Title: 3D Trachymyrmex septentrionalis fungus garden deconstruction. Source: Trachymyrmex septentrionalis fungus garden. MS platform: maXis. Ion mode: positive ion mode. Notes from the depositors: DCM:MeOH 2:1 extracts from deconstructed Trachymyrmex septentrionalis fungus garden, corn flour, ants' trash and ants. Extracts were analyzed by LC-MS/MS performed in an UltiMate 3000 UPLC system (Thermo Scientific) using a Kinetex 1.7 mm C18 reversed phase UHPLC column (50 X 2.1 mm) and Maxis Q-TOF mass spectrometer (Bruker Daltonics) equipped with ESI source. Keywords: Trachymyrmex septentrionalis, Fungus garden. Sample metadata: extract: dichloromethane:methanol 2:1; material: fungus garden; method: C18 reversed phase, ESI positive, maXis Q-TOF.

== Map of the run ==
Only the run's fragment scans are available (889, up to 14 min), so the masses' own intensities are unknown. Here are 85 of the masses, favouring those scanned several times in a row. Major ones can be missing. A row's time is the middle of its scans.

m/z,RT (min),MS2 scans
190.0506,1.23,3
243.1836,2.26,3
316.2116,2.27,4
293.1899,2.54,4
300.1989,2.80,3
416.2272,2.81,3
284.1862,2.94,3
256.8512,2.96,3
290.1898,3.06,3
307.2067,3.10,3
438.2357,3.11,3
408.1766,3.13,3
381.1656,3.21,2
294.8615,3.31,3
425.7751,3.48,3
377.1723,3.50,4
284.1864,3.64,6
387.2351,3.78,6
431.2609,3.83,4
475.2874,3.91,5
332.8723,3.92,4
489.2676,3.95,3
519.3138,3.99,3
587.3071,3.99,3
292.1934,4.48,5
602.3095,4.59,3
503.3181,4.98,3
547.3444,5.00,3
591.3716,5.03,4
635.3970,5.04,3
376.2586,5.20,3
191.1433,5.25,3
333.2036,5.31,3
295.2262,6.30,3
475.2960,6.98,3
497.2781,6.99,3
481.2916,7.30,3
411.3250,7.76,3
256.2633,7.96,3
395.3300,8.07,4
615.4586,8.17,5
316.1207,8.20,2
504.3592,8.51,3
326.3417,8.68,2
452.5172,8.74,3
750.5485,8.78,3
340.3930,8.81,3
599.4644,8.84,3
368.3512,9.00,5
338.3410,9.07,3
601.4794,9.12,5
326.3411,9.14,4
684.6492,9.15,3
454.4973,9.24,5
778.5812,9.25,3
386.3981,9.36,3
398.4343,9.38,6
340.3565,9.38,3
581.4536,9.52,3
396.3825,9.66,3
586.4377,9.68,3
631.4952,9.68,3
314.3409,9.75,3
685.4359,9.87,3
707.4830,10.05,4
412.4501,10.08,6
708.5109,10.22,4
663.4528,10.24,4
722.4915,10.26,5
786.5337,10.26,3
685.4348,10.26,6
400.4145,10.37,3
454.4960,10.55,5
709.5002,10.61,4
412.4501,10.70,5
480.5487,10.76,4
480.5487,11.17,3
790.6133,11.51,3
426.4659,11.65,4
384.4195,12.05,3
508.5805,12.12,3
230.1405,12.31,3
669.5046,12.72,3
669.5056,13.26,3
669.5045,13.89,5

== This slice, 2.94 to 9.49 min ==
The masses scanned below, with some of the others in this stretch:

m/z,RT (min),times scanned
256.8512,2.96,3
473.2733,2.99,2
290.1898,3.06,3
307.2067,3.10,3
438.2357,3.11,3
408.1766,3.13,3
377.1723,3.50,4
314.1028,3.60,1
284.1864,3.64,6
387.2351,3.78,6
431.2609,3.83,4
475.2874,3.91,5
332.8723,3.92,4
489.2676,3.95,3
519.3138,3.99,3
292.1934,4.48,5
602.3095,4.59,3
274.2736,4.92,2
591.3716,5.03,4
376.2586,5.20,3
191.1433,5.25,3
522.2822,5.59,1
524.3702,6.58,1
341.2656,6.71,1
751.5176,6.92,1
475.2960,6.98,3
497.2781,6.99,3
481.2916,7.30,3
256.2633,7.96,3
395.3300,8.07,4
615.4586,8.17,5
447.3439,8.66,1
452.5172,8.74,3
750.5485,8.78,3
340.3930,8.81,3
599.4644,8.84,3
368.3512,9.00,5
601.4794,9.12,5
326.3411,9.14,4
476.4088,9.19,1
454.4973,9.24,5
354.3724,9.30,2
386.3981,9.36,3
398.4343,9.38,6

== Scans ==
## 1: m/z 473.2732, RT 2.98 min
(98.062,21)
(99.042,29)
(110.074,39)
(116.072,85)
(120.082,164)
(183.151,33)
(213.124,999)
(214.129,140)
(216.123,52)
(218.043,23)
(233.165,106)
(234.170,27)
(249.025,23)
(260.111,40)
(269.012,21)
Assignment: Ion formula C25H37N4O5+; adduct and structure open. Likely class: Polypeptides.
Assigned peaks:
  120.082: C8H10N+
  213.124: C10H17N2O3+
  233.165: C14H21N2O+

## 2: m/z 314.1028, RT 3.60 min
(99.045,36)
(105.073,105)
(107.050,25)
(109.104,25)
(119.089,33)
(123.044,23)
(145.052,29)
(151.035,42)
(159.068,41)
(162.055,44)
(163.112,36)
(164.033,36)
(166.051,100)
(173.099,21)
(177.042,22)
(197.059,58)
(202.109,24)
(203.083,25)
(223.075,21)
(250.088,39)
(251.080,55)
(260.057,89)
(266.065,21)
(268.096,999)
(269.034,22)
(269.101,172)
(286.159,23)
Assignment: Ion C17H16NO5+, likely [M+H]+ of C17H15NO5; structure open.
Assigned peaks:
  162.055: C9H8NO2+
  166.051: C8H8NO3+
  197.059: C13H9O2+
  260.057: C13H10NO5+
  268.096: C16H14NO3+
Ranked candidates for C17H15NO5 [M+H]+:
  O=C(O)C(Cc1ccccc1)N1Cc2c(O)cc(O)cc2C1=O (in silico) 0.19
  something else 0.81

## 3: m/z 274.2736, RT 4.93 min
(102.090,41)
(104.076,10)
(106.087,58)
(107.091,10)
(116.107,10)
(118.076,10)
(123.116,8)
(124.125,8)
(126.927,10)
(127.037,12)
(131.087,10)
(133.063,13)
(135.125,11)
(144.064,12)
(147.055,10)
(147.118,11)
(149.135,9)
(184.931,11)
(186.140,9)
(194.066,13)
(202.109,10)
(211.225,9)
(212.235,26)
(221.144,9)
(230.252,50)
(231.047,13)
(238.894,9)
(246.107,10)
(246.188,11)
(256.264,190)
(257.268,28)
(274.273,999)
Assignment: Ion C16H36NO2+, likely [M+H]+ of C16H35NO2; structure open.
Assigned peaks:
  106.087: C4H12NO2+
  116.107: C6H14NO+
  256.264: C16H34NO+
  274.273: precursor
Ranked candidates:
  Palmitic acid, CCCCCCCCCCCCCCCC(=O)O as [M+NH4]+ 0.10
  Lauryldiethanolamine, CCCCCCCCCCCCN(CCO)CCO as [M+H]+ 0.10
  Methyl pentadecanoate, CCCCCCCCCCCCCCC(=O)OC as [M+NH4]+ 0.04
  something else 0.76

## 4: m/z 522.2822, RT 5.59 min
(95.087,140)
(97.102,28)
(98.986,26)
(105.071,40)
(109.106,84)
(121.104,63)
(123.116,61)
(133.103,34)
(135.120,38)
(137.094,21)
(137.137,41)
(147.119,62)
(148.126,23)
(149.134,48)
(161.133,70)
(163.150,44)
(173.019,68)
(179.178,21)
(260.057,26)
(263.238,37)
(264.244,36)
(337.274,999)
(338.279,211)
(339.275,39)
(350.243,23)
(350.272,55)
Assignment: Ion formula C24H45NO9P+; adduct and structure open. Likely class: Glycerophospholipids.
Assigned peaks:
  105.071: C8H9+
  149.134: C11H17+
  161.133: C12H17+
  337.274: C21H37O3+
  350.272: C21H36NO3+

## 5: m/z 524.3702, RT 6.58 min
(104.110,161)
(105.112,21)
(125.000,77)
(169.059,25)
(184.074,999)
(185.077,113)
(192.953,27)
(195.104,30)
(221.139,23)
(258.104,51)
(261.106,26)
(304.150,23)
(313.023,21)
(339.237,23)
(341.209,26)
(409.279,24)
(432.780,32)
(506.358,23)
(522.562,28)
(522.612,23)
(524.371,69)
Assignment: Ion formula C26H55NO7P+; adduct and structure open. Likely class: Glycerophospholipids.
Assigned peaks:
  125.000: C2H6O4P+
  184.074: C5H15NO4P+
  524.371: precursor

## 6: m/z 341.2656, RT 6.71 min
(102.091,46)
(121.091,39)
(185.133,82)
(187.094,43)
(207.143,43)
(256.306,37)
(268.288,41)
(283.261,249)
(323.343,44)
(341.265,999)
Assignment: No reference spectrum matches. Formula: undetermined.

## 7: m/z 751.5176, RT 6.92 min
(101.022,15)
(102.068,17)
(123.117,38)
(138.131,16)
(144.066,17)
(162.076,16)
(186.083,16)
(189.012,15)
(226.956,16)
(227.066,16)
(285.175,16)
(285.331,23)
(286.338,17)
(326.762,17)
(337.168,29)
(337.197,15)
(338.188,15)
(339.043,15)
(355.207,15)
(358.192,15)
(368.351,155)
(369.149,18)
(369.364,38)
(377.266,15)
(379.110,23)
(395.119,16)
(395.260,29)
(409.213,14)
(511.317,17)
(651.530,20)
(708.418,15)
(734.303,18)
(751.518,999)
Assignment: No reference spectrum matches. Formula: undetermined. Low-mass fragments fit 144.066 C6H10NO3+, 123.117 C9H15+.

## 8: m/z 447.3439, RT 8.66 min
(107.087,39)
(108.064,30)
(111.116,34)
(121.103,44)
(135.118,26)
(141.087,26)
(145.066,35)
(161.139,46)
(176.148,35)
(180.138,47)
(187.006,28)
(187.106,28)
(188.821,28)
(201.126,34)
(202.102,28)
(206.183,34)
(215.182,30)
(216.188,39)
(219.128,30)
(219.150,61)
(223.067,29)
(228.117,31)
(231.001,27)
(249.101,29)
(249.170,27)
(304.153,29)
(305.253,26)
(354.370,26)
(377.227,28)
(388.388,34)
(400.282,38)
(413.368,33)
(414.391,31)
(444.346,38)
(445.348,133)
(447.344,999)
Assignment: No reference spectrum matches. Formula: undetermined. Low-mass fragments fit 135.118 C10H15+, 111.116 C8H15+.

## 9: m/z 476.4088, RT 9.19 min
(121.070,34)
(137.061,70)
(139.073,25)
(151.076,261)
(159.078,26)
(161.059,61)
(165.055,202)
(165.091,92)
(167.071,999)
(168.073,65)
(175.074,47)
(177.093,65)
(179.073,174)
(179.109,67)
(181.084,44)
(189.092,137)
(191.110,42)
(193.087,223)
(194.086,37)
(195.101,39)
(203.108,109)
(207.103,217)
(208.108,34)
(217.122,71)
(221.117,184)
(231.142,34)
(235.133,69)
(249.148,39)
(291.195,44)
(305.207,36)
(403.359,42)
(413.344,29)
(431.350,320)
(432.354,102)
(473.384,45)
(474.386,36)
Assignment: Ion formula probably C30H54NO3+. The call may need more than this one scan.
Assigned peaks:
  137.061: C8H9O2+
  151.076: C9H11O2+
  161.059: C10H9O2+
  165.055: C9H9O3+
  165.091: C10H13O2+
  167.071: C9H11O3+
  177.093: C11H13O2+
  189.092: C12H13O2+
  193.087: C11H13O3+
  203.108: C13H15O2+
  207.103: C12H15O3+
  217.122: C14H17O2+
  221.117: C13H17O3+
  235.133: C14H19O3+
  291.195: C18H27O3+
  403.359: C27H47O2+

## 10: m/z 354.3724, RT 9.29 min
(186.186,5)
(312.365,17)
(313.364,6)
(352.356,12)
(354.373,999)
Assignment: Ion C23H48NO+, likely [M+H]+ of C23H47NO; structure open.
Assigned peaks:
  186.186: C11H24NO+
  312.365: C21H46N+
  354.373: precursor
Ranked candidates for C23H47NO [M+H]+:
  CCCCCCCCCCCCCCCCCCCCCNC(C)=O (in silico) 0.05
  N-icosyl-N-methylacetamide, CCCCCCCCCCCCCCCCCCCCN(C)C(C)=O 0.05
  N-dodecylundecanamide, CCCCCCCCCCCCNC(=O)CCCCCCCCCC 0.04
  something else 0.86

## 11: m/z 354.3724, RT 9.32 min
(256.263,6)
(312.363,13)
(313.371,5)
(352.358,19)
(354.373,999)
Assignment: Ion C23H48NO+, likely [M+H]+ of C23H47NO; structure open.

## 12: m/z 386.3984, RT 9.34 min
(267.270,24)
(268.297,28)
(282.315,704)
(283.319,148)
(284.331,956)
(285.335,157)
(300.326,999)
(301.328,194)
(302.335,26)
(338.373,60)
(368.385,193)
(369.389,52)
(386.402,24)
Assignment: Ion C24H52NO2+, likely [M+H]+ of C24H51NO2; structure open.
Assigned peaks:
  282.315: C19H40N+
  284.331: C19H42N+
  300.326: C19H42NO+
  386.402: precursor

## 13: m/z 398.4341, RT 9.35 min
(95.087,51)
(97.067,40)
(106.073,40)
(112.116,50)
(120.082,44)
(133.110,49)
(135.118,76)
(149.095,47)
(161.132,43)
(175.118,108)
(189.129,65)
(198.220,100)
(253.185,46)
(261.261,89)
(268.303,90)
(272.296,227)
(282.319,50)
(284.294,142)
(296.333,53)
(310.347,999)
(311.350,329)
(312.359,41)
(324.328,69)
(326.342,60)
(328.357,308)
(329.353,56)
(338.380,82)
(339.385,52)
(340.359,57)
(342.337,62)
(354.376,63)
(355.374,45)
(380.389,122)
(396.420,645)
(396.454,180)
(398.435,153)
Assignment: Ion formula probably C26H56NO+.
Assigned peaks:
  272.296: C17H38NO+
  296.333: C20H42N+
  310.347: C21H44N+
  326.342: C21H44NO+
  328.357: C21H46NO+
  338.380: C23H48N+
  340.359: C22H46NO+
  354.376: C23H48NO+
  398.435: precursor

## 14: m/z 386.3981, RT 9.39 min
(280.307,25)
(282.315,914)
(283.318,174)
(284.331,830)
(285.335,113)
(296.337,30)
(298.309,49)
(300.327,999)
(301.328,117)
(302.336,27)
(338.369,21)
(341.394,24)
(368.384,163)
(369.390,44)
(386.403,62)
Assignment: Ion C24H52NO2+, likely [M+H]+ of C24H51NO2; structure open.
Assigned peaks:
  282.315: C19H40N+
  284.331: C19H42N+
  300.327: C19H42NO+
  386.403: precursor

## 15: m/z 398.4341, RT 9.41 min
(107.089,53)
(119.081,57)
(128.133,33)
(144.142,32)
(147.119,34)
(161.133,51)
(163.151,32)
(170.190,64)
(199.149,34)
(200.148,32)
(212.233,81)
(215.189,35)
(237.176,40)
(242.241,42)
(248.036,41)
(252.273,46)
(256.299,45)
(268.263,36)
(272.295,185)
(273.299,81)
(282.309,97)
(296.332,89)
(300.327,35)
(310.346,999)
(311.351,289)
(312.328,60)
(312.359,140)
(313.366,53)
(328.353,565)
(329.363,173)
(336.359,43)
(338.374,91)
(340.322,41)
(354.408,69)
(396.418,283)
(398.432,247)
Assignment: Ion formula C26H56NO+; adduct and structure open. This scan alone may not settle the call.

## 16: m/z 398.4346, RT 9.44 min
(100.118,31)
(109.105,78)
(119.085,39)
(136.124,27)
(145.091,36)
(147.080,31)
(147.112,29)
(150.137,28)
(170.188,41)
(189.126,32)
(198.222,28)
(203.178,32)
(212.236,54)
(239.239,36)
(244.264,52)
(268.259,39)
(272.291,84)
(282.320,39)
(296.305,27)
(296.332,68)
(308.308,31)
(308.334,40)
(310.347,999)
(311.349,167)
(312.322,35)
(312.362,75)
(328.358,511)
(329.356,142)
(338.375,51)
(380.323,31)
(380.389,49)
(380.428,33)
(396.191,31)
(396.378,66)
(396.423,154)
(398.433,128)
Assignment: Ion formula C26H56NO+; adduct and structure open. This scan alone may not settle the call.
Assigned peaks:
  244.264: C15H34NO+
  296.332: C20H42N+
  310.347: C21H44N+
  312.362: C21H46N+
  328.358: C21H46NO+
  398.433: precursor

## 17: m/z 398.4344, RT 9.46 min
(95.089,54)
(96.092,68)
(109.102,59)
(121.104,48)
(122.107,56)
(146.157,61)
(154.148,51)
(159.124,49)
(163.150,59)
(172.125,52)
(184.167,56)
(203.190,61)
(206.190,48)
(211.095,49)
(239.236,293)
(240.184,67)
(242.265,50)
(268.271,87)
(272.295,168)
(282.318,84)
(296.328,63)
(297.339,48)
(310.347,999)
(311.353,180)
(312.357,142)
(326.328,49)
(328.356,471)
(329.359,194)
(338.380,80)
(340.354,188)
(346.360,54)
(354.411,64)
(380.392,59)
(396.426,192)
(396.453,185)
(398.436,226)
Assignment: Ion formula probably C26H56NO+.

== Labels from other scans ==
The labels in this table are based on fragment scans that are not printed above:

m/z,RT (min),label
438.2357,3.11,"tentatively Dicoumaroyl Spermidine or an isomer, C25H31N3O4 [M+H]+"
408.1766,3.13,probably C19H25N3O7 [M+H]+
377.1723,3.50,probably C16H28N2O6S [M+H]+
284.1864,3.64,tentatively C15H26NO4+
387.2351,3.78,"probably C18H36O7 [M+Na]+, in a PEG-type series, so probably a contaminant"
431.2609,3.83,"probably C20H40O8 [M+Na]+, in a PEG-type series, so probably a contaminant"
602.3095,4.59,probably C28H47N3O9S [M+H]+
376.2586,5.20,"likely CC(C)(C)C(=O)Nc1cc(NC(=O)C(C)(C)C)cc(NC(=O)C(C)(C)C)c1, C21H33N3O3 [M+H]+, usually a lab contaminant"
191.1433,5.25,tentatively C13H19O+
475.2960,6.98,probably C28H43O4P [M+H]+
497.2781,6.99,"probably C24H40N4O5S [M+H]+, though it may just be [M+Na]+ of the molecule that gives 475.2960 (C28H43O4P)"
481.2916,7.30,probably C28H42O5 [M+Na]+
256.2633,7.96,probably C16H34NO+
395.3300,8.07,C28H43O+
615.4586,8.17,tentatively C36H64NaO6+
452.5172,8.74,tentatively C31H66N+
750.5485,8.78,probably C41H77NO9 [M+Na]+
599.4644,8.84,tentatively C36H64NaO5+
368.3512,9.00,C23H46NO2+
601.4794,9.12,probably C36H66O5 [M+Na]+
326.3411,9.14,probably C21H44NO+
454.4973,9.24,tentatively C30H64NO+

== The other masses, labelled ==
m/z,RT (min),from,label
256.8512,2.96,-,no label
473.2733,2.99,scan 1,C25H37N4O5+
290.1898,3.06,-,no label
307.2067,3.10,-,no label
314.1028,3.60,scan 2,probably C17H15NO5 [M+H]+
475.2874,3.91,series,"likely a PEG-type polymer or detergent, one of a series with steps of C2H4O"
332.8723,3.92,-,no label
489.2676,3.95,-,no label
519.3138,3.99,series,"likely a PEG-type polymer or detergent, one of a series with steps of C2H4O"
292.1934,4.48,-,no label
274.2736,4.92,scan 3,probably C16H35NO2 [M+H]+
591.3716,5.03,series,"likely a PEG-type polymer or detergent, one of a series with steps of C2H4O"
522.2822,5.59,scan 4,C24H45NO9P+
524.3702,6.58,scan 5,C26H55NO7P+
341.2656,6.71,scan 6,no label
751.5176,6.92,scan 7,no label
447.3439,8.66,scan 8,no label
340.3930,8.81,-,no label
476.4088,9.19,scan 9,tentatively C30H54NO3+
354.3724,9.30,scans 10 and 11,probably C23H47NO [M+H]+
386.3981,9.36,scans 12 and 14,probably C24H51NO2 [M+H]+
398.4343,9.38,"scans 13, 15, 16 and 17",tentatively C26H56NO+